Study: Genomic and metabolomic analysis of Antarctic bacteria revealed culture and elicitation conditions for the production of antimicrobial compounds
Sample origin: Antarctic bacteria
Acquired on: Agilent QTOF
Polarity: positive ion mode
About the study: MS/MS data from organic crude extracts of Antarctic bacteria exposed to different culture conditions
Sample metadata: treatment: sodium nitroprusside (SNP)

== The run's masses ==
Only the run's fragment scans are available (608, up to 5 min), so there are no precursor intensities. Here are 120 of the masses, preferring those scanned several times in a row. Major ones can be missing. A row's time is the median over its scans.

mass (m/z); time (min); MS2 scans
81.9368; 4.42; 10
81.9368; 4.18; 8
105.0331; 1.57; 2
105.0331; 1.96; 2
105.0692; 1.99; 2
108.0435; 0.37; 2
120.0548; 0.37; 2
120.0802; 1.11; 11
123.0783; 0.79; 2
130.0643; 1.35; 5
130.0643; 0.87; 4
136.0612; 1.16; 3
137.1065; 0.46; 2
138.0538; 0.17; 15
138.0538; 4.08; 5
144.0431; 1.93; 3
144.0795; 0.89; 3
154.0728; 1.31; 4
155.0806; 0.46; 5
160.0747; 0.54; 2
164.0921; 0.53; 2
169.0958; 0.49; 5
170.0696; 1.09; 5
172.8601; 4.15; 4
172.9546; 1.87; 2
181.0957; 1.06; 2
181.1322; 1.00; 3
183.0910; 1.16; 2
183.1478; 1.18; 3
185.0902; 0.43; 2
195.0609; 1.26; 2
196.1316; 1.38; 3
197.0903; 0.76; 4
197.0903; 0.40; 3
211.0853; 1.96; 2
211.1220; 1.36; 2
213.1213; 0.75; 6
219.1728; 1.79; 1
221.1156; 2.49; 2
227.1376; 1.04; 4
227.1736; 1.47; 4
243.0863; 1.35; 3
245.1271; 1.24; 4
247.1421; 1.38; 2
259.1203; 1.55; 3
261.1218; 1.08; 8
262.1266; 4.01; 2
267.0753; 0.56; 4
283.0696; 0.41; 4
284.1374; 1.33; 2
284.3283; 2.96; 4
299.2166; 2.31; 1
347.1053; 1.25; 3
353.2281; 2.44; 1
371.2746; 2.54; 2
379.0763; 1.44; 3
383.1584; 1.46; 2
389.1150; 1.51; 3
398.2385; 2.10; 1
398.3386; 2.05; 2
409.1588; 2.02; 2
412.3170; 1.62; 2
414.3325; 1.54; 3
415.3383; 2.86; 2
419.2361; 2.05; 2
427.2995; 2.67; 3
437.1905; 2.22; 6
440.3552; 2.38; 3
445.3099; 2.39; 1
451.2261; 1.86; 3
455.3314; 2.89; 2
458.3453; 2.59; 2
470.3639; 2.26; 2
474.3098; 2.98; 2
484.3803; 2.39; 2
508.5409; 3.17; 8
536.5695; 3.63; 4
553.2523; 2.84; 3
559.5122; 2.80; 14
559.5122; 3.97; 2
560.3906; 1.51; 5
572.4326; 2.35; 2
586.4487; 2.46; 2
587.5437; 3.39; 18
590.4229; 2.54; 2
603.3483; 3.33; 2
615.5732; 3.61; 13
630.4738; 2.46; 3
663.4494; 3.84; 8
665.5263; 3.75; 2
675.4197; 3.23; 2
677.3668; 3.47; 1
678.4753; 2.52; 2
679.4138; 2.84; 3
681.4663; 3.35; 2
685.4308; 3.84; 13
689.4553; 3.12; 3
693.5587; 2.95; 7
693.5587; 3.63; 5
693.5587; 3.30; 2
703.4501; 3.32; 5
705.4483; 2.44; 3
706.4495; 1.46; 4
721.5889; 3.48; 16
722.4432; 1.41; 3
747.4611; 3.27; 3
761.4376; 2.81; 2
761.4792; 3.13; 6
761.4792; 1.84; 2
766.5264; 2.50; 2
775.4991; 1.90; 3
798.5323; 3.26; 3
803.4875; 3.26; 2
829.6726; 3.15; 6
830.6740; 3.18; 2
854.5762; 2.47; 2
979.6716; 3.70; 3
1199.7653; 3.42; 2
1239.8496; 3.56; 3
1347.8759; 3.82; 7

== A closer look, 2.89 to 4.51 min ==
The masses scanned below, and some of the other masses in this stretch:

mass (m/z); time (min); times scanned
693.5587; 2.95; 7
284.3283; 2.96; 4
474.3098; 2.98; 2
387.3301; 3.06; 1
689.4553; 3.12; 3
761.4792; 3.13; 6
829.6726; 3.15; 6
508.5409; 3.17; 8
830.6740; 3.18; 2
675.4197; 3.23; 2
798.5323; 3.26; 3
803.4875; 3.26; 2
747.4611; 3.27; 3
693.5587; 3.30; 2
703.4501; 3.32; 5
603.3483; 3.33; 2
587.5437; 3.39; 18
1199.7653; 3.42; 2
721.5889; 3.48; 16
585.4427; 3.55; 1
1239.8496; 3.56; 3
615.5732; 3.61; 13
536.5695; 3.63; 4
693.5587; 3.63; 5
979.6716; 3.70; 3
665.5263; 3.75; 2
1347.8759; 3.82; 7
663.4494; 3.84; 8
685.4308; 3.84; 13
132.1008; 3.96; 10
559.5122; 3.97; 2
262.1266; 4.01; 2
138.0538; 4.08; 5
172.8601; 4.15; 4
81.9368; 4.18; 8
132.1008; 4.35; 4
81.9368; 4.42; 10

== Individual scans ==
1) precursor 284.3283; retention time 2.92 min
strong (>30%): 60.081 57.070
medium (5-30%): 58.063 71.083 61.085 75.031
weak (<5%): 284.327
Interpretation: C19H42N+; most likely C19H42N as [M]+. No structure assigned. (p = 0.99).
Peak formulas, by exact mass:
  m/z 57.070 C4H9+
  m/z 60.081 C3H10N+
Possible structures for C19H42N [M]+ (probability):
  cetrimonium, CCCCCCCCCCCCCCCC[N+](C)(C)C 17%
  other 83%

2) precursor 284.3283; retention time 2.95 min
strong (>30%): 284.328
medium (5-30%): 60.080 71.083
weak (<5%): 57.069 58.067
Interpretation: C19H42N+; most likely C19H42N as [M]+. No structure assigned. (p = 1.00). Likely class: Organonitrogen compounds.
Peak formulas, by exact mass:
  m/z 57.069 C4H9+
  m/z 60.080 C3H10N+
  m/z 284.328 C19H42N+ precursor
Possible structures for C19H42N [M]+ (probability):
  cetrimonium, CCCCCCCCCCCCCCCC[N+](C)(C)C 18%
  other 82%

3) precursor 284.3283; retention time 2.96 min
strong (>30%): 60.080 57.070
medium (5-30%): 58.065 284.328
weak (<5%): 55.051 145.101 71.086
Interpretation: C19H42N+; most likely C19H42N as [M]+. No structure assigned. (p = 0.98). Likely class: Organonitrogen compounds.
Peak formulas, by exact mass:
  m/z 57.070 C4H9+
  m/z 58.065 C3H8N+
  m/z 60.080 C3H10N+
  m/z 284.328 C19H42N+ precursor
Possible structures for C19H42N [M]+ (probability):
  cetrimonium, CCCCCCCCCCCCCCCC[N+](C)(C)C 17%
  other 83%

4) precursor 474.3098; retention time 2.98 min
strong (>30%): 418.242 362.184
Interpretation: Best ion formula, uncertain: C28H45NO3P+. This scan alone may not settle the call.

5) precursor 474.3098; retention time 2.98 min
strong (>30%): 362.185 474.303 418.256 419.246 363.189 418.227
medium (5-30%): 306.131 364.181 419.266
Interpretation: Best ion formula, uncertain: C28H45NO3P+. This scan alone may not settle the call.

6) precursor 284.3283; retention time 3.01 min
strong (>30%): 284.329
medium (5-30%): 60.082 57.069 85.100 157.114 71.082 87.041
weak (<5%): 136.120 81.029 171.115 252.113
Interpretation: Composition C19H42N+; not identified further. This scan alone may not settle the call.

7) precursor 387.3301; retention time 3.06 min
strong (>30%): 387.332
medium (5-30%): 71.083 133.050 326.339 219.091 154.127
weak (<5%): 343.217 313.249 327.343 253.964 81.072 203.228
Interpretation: Composition C23H44N2NaO+; not identified further. Another ion of the same compound would help confirm this.

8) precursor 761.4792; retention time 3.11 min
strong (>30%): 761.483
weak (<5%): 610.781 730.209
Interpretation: Best ion formula, uncertain: C41H70NaO11+. Another ion of the same compound would help confirm this.

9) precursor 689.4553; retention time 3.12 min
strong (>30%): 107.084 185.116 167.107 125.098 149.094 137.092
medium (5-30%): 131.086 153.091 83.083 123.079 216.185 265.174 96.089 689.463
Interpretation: Best ion formula, uncertain: C40H65O9+. This scan alone may not settle the call. (p = 0.82).
Peak formulas, by exact mass:
  m/z 107.084 C8H11+
  m/z 123.079 C8H11O+
  m/z 131.086 C10H11+
  m/z 149.094 C10H13O+
  m/z 153.091 C9H13O2+
  m/z 167.107 C10H15O2+
  m/z 185.116 C10H17O3+
  m/z 689.463 C40H65O9+ precursor

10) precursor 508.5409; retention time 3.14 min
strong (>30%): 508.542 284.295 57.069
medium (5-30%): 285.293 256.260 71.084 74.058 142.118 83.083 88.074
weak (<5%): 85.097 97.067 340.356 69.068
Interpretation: Best ion formula, uncertain: C34H70NO+. (p = 0.58).
Peak formulas, by exact mass:
  m/z 57.069 C4H9+
  m/z 284.295 C18H38NO+
  m/z 340.356 C22H46NO+
  m/z 508.542 C34H70NO+ precursor
Possible structures for C34H69NO [M+H]+ (probability):
  N-octadecylhexadecanamide, CCCCCCCCCCCCCCCCCCNC(=O)CCCCCCCCCCCCCCC 18%
  N-hexadecyloctadecanamide, CCCCCCCCCCCCCCCCCC(=O)NCCCCCCCCCCCCCCCC 12%
  other 70%

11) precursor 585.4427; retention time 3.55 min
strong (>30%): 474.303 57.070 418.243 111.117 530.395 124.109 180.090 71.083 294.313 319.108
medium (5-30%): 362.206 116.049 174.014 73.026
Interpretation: By mass alone: 111.117 C8H15+, 57.070 C4H9+.

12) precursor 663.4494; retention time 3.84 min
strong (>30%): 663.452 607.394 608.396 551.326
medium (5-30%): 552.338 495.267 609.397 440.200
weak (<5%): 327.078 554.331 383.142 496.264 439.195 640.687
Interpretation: Formula C42H63O4P, ion [M+H]+. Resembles Tris(2,4-di-tert-butylphenyl)phosphate (CC(C)(C)c1ccc(OP(=O)(Oc2ccc(C(C)(C)C)cc2C(C)(C)C)Oc2ccc(C(C)(C)C)cc2C(C)(C)C)c(C(C)(C)C)c1) but not peak for peak; possibly an isomer.
Peak formulas, by exact mass:
  m/z 383.142 C22H24O4P+
  m/z 495.267 C30H40O4P+
  m/z 551.326 C34H48O4P+
  m/z 607.394 C38H56O4P+
  m/z 663.452 C42H64O4P+ precursor

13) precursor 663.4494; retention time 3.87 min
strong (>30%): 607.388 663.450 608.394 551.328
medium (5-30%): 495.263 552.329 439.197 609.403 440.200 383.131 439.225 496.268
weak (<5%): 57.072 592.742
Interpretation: Formula C42H63O4P, ion [M+H]+. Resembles Tris(2,4-di-tert-butylphenyl)phosphate (CC(C)(C)c1ccc(OP(=O)(Oc2ccc(C(C)(C)C)cc2C(C)(C)C)Oc2ccc(C(C)(C)C)cc2C(C)(C)C)c(C(C)(C)C)c1) but not peak for peak; possibly an isomer.
Peak formulas, by exact mass:
  m/z 495.263 C30H40O4P+
  m/z 551.328 C34H48O4P+
  m/z 607.388 C38H56O4P+
  m/z 609.403 C38H58O4P+
  m/z 663.450 C42H64O4P+ precursor

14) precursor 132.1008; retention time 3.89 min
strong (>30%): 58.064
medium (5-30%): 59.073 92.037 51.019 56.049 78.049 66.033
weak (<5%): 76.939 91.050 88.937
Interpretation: Composition C6H14NO2+; not identified further. (p = 1.00).
Peak formulas, by exact mass:
  m/z 56.049 C3H6N+
  m/z 58.064 C3H8N+
  m/z 66.033 C4H4N+
Possible structures (probability):
  Alanine betaine, CC(C(=O)[O-])[N+](C)(C)C as [M+H]+ 14%
  (2-methoxy-2-oxoethyl)-trimethylazanium, COC(=O)C[N+](C)(C)C as [M]+ 6%
  Beta-alanine betaine, C[N+](C)(C)CCC(=O)[O-] as [M+H]+ 5%
  (3-hydroxy-2-oxopropyl)-trimethylazanium, C[N+](C)(C)CC(=O)CO as [M]+ 3%
  other 72%

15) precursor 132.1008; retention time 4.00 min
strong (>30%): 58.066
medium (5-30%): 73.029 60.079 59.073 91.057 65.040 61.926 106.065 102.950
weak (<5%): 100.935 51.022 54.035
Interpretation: Composition C6H14NO2+; not identified further. (p = 1.00).
Peak formulas, by exact mass:
  m/z 58.066 C3H8N+
  m/z 73.029 C3H5O2+
Possible structures for C6H13NO2 [M+H]+ (probability):
  Beta-alanine betaine, C[N+](C)(C)CCC(=O)[O-] 51%
  other 49%

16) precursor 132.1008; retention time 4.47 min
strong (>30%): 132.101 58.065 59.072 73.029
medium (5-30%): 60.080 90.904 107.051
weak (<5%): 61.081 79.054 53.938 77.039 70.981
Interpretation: Composition C6H14NO2+; not identified further. (p = 1.00).
Peak formulas, by exact mass:
  m/z 58.065 C3H8N+
  m/z 60.080 C3H10N+
  m/z 73.029 C3H5O2+
  m/z 79.054 C6H7+
  m/z 132.101 C6H14NO2+ precursor
Possible structures for C6H13NO2 [M+H]+ (probability):
  Beta-alanine betaine, C[N+](C)(C)CCC(=O)[O-] 52%
  other 48%

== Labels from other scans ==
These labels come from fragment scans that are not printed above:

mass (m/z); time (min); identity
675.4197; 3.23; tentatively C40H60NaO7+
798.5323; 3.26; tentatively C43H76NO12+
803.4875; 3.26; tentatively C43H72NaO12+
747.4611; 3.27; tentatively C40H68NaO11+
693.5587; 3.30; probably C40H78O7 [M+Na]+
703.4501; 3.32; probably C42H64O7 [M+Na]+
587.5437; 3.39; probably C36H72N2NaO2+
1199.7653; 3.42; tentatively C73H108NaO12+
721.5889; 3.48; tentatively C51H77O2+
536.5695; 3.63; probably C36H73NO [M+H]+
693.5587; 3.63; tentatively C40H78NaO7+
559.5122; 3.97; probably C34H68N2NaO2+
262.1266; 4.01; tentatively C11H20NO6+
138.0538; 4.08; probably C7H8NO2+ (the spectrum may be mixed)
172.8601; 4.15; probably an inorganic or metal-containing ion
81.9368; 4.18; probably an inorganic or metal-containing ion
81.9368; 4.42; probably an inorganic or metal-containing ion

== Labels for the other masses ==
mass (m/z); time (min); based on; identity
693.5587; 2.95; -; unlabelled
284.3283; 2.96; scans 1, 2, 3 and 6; probably C19H42N [M]+
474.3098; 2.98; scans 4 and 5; tentatively C28H45NO3P+
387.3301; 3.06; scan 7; probably C23H44N2NaO+
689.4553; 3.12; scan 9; tentatively C40H65O9+
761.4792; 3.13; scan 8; tentatively C41H70NaO11+
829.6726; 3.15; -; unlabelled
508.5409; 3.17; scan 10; tentatively C34H70NO+
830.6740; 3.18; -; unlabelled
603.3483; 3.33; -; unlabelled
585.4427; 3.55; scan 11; unlabelled
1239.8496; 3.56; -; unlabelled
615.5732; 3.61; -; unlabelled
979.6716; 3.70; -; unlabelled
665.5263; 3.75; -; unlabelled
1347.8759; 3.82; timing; probably [2M+Na]+ of the molecule that gives 663.4494 (tentatively Tris(2,4-di-tert-butylphenyl)phosphate or an isomer), usually a lab contaminant
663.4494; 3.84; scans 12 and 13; tentatively Tris(2,4-di-tert-butylphenyl)phosphate or an isomer, C42H63O4P [M+H]+, usually a lab contaminant
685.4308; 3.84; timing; probably [M+Na]+ of the molecule that gives 663.4494 (tentatively Tris(2,4-di-tert-butylphenyl)phosphate or an isomer), usually a lab contaminant
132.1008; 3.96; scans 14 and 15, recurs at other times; C6H14NO2+ (perhaps background, or a peak's tail)
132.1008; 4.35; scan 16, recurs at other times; C6H14NO2+ (perhaps background, or a peak's tail)

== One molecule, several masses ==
- At 3.84 min, 3 masses probably come from one molecule, tentatively Tris(2,4-di-tert-butylphenyl)phosphate or an isomer (C42H63O4P), usually a lab contaminant: 663.4494 [M+H]+, 685.4308 [M+Na]+ and 1347.8759 [2M+Na]+.